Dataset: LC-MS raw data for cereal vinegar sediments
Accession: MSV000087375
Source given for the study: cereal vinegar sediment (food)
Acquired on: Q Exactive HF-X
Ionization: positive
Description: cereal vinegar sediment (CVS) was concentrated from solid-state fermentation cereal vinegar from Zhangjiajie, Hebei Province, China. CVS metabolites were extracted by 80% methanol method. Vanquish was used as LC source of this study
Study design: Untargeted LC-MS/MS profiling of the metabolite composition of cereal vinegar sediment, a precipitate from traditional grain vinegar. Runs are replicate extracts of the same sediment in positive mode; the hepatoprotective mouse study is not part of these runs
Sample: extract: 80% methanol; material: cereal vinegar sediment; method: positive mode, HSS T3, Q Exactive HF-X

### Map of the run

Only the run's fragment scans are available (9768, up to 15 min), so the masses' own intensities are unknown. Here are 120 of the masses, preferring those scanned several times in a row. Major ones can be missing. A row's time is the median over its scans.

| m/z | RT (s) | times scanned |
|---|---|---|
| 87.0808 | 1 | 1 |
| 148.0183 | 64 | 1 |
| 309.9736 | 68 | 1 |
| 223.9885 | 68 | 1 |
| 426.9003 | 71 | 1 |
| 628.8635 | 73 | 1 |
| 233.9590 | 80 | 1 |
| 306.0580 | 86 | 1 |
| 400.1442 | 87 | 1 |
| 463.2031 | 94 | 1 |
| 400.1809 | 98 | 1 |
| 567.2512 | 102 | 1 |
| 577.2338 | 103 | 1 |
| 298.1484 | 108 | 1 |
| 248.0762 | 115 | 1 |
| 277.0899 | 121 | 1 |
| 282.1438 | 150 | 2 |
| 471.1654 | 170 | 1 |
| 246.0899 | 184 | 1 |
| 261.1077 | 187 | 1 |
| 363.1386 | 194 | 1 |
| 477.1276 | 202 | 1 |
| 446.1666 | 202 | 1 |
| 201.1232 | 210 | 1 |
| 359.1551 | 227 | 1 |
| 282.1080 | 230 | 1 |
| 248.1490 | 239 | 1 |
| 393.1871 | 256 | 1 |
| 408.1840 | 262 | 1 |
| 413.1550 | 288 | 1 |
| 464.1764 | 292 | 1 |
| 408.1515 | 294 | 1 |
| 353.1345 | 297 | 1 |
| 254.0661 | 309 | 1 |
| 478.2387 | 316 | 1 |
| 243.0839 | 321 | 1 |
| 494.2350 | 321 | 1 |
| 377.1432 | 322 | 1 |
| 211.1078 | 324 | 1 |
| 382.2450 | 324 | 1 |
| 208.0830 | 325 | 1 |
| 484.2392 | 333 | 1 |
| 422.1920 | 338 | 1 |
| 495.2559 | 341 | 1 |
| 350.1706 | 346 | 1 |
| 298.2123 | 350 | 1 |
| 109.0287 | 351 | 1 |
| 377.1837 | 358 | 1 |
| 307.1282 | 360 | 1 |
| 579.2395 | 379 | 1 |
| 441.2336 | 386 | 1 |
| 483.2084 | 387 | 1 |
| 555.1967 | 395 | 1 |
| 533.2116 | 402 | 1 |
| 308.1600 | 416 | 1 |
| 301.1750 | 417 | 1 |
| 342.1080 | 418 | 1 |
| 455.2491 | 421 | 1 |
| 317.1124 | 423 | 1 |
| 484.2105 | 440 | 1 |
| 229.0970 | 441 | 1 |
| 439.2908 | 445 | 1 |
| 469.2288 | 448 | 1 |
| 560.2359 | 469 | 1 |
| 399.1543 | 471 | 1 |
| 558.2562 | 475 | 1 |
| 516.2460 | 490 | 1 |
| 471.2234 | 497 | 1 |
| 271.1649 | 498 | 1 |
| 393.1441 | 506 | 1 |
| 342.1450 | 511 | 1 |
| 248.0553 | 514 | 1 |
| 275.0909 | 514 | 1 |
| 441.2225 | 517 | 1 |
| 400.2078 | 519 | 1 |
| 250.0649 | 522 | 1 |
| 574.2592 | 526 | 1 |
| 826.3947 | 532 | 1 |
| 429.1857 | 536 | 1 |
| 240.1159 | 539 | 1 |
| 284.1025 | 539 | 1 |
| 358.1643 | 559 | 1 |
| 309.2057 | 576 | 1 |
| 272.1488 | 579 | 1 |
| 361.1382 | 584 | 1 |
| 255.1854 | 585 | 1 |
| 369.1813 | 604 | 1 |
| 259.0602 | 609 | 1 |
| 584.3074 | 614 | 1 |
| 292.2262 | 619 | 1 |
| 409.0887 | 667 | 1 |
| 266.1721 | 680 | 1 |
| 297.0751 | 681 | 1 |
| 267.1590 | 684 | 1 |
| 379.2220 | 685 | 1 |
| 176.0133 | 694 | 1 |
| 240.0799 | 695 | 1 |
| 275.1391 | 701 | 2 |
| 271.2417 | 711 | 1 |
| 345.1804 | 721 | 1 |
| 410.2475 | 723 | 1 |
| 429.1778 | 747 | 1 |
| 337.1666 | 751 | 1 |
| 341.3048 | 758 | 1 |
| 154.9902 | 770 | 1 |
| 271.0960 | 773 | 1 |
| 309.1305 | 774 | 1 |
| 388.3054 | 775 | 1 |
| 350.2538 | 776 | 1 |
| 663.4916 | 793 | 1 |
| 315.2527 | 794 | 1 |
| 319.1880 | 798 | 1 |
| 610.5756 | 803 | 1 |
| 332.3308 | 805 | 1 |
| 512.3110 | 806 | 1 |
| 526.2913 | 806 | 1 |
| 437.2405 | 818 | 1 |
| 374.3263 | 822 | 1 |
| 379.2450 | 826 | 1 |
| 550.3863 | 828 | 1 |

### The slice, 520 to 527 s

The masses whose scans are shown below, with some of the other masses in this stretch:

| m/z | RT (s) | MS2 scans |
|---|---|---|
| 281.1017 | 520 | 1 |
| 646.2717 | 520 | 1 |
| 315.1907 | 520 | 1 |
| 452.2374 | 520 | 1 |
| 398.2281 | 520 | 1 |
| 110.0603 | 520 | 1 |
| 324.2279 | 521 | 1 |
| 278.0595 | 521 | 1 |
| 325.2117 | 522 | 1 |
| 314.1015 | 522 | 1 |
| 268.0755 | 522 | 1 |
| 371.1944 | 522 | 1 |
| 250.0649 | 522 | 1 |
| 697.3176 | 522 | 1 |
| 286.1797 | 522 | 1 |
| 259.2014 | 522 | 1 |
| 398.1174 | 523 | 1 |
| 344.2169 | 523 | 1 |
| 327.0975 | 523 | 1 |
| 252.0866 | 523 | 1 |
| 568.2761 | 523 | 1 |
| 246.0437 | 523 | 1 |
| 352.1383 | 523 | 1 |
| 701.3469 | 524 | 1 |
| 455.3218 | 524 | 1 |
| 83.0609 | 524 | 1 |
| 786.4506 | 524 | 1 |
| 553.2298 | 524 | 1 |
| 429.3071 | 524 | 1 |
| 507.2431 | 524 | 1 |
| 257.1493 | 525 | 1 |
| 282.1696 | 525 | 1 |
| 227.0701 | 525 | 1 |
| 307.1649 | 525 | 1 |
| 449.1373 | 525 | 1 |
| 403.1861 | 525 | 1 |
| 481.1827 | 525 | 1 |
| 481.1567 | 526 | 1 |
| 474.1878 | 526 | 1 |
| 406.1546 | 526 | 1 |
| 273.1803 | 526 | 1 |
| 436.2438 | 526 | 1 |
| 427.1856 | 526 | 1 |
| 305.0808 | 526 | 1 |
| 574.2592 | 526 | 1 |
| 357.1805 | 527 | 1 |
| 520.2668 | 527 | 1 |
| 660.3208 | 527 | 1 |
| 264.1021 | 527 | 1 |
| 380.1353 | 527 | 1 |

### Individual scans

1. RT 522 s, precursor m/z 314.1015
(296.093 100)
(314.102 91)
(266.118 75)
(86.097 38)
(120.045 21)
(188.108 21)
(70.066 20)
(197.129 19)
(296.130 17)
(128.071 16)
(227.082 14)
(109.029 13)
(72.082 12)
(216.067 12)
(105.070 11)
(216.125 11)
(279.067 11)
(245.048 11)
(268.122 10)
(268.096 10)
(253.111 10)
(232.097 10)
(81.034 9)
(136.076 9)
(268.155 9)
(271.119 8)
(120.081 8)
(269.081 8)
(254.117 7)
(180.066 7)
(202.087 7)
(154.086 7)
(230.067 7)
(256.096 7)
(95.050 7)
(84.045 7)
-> Formula only (level 4): C17H15NO5, [M+H]+.
Fragment ions: m/z 314.102 C17H16NO5+ precursor | m/z 296.093 C17H14NO4+ | m/z 279.067 C17H11O4+ | m/z 269.081 C16H13O4+ | m/z 253.111 C16H15NO2+• | m/z 232.097 C13H14NO3+ | m/z 216.067 C12H10NO3+ | m/z 202.087 C12H12NO2+ | m/z 180.066 C9H10NO3+ | m/z 136.076 C8H10NO+ | m/z 128.071 C6H10NO2+ | m/z 120.081 C8H10N+ | m/z 120.045 C7H6NO+ | m/z 109.029 C6H5O2+ | m/z 105.070 C8H9+ | m/z 95.050 C6H7O+ | m/z 84.045 C4H6NO+ | m/z 81.034 C5H5O+ | m/z 70.066 C4H8N+

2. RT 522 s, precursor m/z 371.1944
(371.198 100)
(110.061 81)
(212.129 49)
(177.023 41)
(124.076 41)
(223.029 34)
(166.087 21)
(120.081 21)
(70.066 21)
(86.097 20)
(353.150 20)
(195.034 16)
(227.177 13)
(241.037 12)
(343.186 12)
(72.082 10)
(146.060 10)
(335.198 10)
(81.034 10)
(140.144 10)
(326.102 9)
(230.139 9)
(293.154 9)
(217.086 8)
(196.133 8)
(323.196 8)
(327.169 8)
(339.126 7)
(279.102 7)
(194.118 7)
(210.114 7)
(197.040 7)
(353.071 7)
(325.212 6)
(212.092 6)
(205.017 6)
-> Tentative composition C21H27N2O4+. Confidence 0.72.
Fragment ions: m/z 371.198 C21H27N2O4+ precursor | m/z 293.154 C20H21O2+ | m/z 279.102 C18H15O3+ | m/z 217.086 C13H13O3+ | m/z 212.129 C11H18NO3+ | m/z 212.092 C10H14NO4+ | m/z 210.114 C11H16NO3+ | m/z 194.118 C11H16NO2+ | m/z 166.087 C9H12NO2+ | m/z 146.060 C9H8NO+ | m/z 140.144 C9H18N+ | m/z 124.076 C7H10NO+ | m/z 120.081 C8H10N+ | m/z 110.061 C6H8NO+ | m/z 86.097 C5H12N+ | m/z 81.034 C5H5O+ | m/z 72.082 C4H10N+ | m/z 70.066 C4H8N+

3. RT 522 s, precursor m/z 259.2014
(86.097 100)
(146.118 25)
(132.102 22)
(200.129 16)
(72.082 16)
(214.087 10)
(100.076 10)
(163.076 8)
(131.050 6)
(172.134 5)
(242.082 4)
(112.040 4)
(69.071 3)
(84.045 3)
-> Ion C13H27N2O3+, likely [M+H]+ of C13H26N2O3; structure open. Confidence 0.98.
Fragment ions: m/z 200.129 C10H18NO3+ | m/z 172.134 C9H18NO2+ | m/z 146.118 C7H16NO2+ | m/z 132.102 C6H14NO2+ | m/z 131.050 C9H7O+ | m/z 112.040 C5H6NO2+ | m/z 100.076 C5H10NO+ | m/z 86.097 C5H12N+ | m/z 72.082 C4H10N+

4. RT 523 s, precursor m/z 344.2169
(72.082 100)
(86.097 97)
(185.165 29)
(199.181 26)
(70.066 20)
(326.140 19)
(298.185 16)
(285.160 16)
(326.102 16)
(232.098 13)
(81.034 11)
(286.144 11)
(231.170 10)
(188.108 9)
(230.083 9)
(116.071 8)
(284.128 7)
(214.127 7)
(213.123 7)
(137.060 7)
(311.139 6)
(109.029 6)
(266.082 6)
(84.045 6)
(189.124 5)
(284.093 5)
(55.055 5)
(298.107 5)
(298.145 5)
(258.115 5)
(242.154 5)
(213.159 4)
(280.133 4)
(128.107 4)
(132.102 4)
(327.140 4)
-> Ion C16H30N3O5+, likely [M+H]+ of C16H29N3O5; structure open. Confidence 0.98.
Fragment ions: m/z 231.170 C11H23N2O3+ | m/z 199.181 C11H23N2O+ | m/z 189.124 C8H17N2O3+ | m/z 188.108 C12H14NO+ | m/z 185.165 C10H21N2O+ | m/z 137.060 C8H9O2+ | m/z 116.071 C5H10NO2+ | m/z 109.029 C6H5O2+ | m/z 86.097 C5H12N+ | m/z 84.045 C4H6NO+ | m/z 81.034 C5H5O+ | m/z 72.082 C4H10N+ | m/z 70.066 C4H8N+ | m/z 55.055 C4H7+

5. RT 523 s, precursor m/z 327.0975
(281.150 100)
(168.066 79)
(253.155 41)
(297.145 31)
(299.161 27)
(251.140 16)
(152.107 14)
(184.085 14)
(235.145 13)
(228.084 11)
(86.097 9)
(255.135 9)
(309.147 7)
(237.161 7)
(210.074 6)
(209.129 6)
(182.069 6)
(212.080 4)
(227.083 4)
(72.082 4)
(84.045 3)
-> By mass alone: 168.066 C8H10NO3+, 152.107 C9H14NO+, 86.097 C5H12N+.

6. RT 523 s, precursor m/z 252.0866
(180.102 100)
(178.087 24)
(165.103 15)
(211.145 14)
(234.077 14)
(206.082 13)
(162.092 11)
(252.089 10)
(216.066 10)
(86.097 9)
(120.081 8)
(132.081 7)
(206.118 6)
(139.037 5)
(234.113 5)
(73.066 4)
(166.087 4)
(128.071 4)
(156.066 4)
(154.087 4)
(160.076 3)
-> Ion C12H14NO5+, likely [M+H]+ of C12H13NO5; structure open. Confidence 0.93.
Fragment ions: m/z 252.089 C12H14NO5+ precursor | m/z 234.077 C12H12NO4+ | m/z 216.066 C12H10NO3+ | m/z 206.082 C11H12NO3+ | m/z 180.102 C10H14NO2+ | m/z 178.087 C10H12NO2+ | m/z 166.087 C9H12NO2+ | m/z 162.092 C10H12NO+ | m/z 132.081 C9H10N+ | m/z 120.081 C8H10N+ | m/z 73.066 C4H9O+

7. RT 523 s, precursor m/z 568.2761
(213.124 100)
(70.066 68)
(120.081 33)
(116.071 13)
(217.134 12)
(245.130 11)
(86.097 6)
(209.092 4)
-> The ion is C29H38N5O7+. Confidence 0.98.
Fragment ions: m/z 245.130 C14H17N2O2+ | m/z 217.134 C13H17N2O+ | m/z 213.124 C10H17N2O3+ | m/z 120.081 C8H10N+ | m/z 116.071 C5H10NO2+ | m/z 86.097 C5H12N+ | m/z 70.066 C4H8N+

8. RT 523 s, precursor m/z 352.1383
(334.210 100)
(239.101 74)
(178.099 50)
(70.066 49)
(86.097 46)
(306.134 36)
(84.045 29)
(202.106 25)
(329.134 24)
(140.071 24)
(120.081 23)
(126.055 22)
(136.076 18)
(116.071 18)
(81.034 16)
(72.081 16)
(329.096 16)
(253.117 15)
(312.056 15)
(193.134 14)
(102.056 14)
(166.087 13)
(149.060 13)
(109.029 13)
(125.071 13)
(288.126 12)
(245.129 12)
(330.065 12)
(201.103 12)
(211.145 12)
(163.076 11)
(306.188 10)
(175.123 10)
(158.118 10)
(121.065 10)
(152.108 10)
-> Tentative composition C17H22NO7+. This ion alone may not settle the call. Confidence 0.74.
Fragment ions: m/z 306.134 C16H20NO5+ | m/z 178.099 C11H14O2+• | m/z 166.087 C9H12NO2+ | m/z 163.076 C10H11O2+ | m/z 158.118 C8H16NO2+ | m/z 152.108 C9H14NO+ | m/z 149.060 C9H9O2+ | m/z 140.071 C7H10NO2+ | m/z 136.076 C8H10NO+ | m/z 126.055 C6H8NO2+ | m/z 121.065 C8H9O+ | m/z 120.081 C8H10N+ | m/z 116.071 C5H10NO2+ | m/z 109.029 C6H5O2+ | m/z 102.056 C4H8NO2+ | m/z 86.097 C5H12N+ | m/z 84.045 C4H6NO+ | m/z 81.034 C5H5O+ | m/z 72.081 C4H10N+ | m/z 70.066 C4H8N+

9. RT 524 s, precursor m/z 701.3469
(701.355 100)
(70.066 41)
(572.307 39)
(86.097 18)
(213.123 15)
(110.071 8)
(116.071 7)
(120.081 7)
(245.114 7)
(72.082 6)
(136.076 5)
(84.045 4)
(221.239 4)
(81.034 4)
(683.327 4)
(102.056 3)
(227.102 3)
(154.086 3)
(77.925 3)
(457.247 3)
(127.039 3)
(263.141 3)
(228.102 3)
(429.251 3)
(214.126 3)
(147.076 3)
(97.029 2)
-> Ion C32H50N6NaO10+, likely [M+Na]+ of C32H50N6O10; structure open. Confidence 0.81. Class: Polypeptides. This ion alone may not settle the call.
Fragment ions: m/z 701.355 C32H50N6NaO10+ precursor | m/z 572.307 C27H43N5NaO7+ | m/z 263.141 C14H19N2O3+ | m/z 245.114 C10H17N2O5+ | m/z 228.102 C14H14NO2+ | m/z 227.102 C9H12N6Na+ | m/z 213.123 C8H15N5O2+• | m/z 154.086 C8H12NO2+ | m/z 136.076 C8H10NO+ | m/z 127.039 C6H7O3+ | m/z 120.081 C8H10N+ | m/z 116.071 C5H10NO2+ | m/z 110.071 C5H8N3+ | m/z 102.056 C4H8NO2+ | m/z 97.029 C5H5O2+ | m/z 86.097 C5H12N+ | m/z 84.045 C4H6NO+ | m/z 81.034 C5H5O+ | m/z 72.082 C4H10N+ | m/z 70.066 C4H8N+

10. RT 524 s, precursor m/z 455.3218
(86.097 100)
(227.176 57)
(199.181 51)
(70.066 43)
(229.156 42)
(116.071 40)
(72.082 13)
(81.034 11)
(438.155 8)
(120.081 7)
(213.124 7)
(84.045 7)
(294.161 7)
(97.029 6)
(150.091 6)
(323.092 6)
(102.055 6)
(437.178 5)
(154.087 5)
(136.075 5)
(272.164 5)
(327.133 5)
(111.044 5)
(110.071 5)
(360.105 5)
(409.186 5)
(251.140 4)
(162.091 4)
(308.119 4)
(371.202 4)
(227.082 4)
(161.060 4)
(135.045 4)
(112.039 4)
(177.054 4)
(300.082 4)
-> Ion C23H43N4O5+, likely [M+H]+ of C23H42N4O5; structure open. Confidence 0.94.
Fragment ions: m/z 251.140 C13H19N2O3+ | m/z 229.156 C11H21N2O3+ | m/z 227.176 C12H23N2O2+ | m/z 227.082 C13H11N2O2+ | m/z 213.124 C10H17N2O3+ | m/z 199.181 C11H23N2O+ | m/z 154.087 C8H12NO2+ | m/z 120.081 C8H10N+ | m/z 116.071 C5H10NO2+ | m/z 111.044 C6H7O2+ | m/z 110.071 C5H8N3+ | m/z 102.055 C4H8NO2+ | m/z 97.029 C5H5O2+ | m/z 86.097 C5H12N+ | m/z 84.045 C4H6NO+ | m/z 81.034 C5H5O+ | m/z 72.082 C4H10N+ | m/z 70.066 C4H8N+

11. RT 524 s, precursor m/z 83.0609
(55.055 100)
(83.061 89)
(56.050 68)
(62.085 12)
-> Tentative composition C4H7N2+.

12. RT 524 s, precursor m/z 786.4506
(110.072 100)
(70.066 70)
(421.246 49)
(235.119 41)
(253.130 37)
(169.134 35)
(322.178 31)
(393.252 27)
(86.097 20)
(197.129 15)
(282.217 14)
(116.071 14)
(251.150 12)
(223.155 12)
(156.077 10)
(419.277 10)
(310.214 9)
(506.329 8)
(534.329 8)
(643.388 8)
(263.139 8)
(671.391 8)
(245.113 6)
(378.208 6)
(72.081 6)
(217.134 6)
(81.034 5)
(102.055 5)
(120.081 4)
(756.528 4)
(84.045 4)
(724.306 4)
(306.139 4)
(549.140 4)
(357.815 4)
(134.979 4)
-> By mass alone: 169.134 C9H17N2O+, 156.077 C6H10N3O2+, 116.071 C5H10NO2+, 110.072 C5H8N3+, 86.097 C5H12N+, 81.034 C5H5O+, 72.081 C4H10N+, 70.066 C4H8N+. Commonly read as 110.072 (histidine immonium), 86.097 (leucine or isoleucine immonium), 70.066 (proline immonium), though other structures fit.

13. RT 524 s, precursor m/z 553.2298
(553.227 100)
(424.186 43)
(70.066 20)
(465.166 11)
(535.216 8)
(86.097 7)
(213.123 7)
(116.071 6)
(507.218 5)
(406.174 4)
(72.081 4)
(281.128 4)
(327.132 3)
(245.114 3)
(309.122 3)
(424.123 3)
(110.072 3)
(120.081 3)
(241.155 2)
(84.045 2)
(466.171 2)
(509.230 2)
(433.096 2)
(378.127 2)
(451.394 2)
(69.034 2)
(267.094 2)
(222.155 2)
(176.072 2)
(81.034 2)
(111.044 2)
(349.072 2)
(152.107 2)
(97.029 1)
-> By mass alone: 116.071 C5H10NO2+, 110.072 C5H8N3+, 86.097 C5H12N+, 84.045 C4H6NO+, 72.081 C4H10N+, 70.066 C4H8N+. Commonly read as 86.097 (leucine or isoleucine immonium), 70.066 (proline immonium), though other structures fit.

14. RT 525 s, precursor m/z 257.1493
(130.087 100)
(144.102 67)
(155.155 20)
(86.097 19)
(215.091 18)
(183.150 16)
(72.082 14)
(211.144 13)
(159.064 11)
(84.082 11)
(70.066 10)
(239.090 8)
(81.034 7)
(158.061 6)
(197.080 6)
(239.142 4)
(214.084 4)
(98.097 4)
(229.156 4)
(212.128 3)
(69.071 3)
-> Ion C12H21N2O4+, likely [M+H]+ of C12H20N2O4; structure open. Confidence 0.86.
Fragment ions: m/z 211.144 C11H19N2O2+ | m/z 183.150 C10H19N2O+ | m/z 158.061 C10H8NO+ | m/z 155.155 C9H19N2+ | m/z 144.102 C7H14NO2+ | m/z 130.087 C6H12NO2+ | m/z 86.097 C5H12N+ | m/z 84.082 C5H10N+ | m/z 81.034 C5H5O+ | m/z 72.082 C4H10N+ | m/z 70.066 C4H8N+

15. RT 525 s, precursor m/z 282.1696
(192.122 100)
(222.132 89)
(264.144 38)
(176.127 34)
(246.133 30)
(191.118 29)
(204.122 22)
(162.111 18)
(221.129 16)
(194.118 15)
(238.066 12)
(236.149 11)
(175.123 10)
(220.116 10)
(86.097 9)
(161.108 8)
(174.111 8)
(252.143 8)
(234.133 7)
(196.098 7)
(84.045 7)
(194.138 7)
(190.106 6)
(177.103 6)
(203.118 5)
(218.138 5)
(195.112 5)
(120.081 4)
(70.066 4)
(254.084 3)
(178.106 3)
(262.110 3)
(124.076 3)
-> Tentative composition C15H24NO4+. This ion alone may not settle the call.

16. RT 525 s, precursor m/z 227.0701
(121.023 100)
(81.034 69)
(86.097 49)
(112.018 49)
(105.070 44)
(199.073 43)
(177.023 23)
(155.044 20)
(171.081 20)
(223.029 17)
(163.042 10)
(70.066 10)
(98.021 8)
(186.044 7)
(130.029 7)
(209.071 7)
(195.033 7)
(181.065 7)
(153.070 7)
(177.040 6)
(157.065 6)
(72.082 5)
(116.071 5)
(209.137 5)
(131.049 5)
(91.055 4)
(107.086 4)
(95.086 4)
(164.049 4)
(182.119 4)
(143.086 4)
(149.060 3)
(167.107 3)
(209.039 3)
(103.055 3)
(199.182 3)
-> By mass alone: 116.071 C5H10NO2+, 105.070 C8H9+, 86.097 C5H12N+, 81.034 C5H5O+, 72.082 C4H10N+, 70.066 C4H8N+. Commonly read as 86.097 (leucine or isoleucine immonium), though other structures fit.

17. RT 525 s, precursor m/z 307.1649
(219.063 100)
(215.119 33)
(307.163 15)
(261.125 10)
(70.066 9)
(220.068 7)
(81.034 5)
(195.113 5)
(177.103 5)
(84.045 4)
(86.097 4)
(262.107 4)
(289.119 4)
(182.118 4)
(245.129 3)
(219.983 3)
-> Ion C16H23N2O4+, likely [M+H]+ of C16H22N2O4; structure open.

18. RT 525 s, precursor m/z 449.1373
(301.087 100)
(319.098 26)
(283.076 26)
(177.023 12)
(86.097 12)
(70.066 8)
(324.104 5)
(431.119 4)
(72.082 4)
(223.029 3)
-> Tentative formulas, best first: C21H25N2O7S+ 0.64. The first would be C21H24N2O7S as [M+H]+. Under C21H25N2O7S+: peaks explained: 177.023 C6H9O4S+, 86.097 C5H12N+, 70.066 C4H8N+.

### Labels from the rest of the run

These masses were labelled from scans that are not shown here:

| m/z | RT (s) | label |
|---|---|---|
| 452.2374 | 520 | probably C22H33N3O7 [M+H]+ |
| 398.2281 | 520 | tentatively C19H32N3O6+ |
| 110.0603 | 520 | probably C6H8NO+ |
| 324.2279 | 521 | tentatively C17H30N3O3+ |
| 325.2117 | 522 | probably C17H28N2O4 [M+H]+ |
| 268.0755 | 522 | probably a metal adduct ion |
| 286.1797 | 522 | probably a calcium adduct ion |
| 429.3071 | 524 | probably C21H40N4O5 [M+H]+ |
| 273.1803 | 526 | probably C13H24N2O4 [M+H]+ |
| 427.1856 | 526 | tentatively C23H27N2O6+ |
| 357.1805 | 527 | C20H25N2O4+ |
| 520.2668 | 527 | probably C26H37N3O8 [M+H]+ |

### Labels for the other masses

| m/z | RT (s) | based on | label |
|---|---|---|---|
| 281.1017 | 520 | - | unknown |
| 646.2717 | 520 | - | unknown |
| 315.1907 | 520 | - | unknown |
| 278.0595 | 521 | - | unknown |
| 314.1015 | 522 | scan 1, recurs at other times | probably C17H15NO5 [M+H]+ (perhaps background, or a peak's tail) |
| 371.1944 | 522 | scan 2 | tentatively C21H27N2O4+ |
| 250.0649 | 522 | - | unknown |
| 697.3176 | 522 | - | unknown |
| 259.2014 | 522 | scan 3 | probably C13H26N2O3 [M+H]+ |
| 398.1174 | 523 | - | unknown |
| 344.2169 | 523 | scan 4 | probably C16H29N3O5 [M+H]+ |
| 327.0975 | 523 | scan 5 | unknown |
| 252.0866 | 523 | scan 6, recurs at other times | probably C12H13NO5 [M+H]+ (perhaps background, or a peak's tail) |
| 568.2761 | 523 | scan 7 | C29H38N5O7+ |
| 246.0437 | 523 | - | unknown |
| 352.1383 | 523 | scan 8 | tentatively C17H22NO7+ |
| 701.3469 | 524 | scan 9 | probably C32H50N6O10 [M+Na]+ |
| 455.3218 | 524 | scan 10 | probably C23H42N4O5 [M+H]+ |
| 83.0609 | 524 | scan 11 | tentatively C4H7N2+ |
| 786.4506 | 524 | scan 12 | unknown |
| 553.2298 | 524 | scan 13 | unknown |
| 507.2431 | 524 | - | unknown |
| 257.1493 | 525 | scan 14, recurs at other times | probably C12H20N2O4 [M+H]+ (perhaps background, or a peak's tail) |
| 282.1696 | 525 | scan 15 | tentatively C15H24NO4+ |
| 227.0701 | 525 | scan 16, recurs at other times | unknown (perhaps background, or a peak's tail) |
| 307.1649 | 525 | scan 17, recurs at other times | probably C16H22N2O4 [M+H]+ (perhaps background, or a peak's tail) |
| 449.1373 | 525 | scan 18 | unknown |
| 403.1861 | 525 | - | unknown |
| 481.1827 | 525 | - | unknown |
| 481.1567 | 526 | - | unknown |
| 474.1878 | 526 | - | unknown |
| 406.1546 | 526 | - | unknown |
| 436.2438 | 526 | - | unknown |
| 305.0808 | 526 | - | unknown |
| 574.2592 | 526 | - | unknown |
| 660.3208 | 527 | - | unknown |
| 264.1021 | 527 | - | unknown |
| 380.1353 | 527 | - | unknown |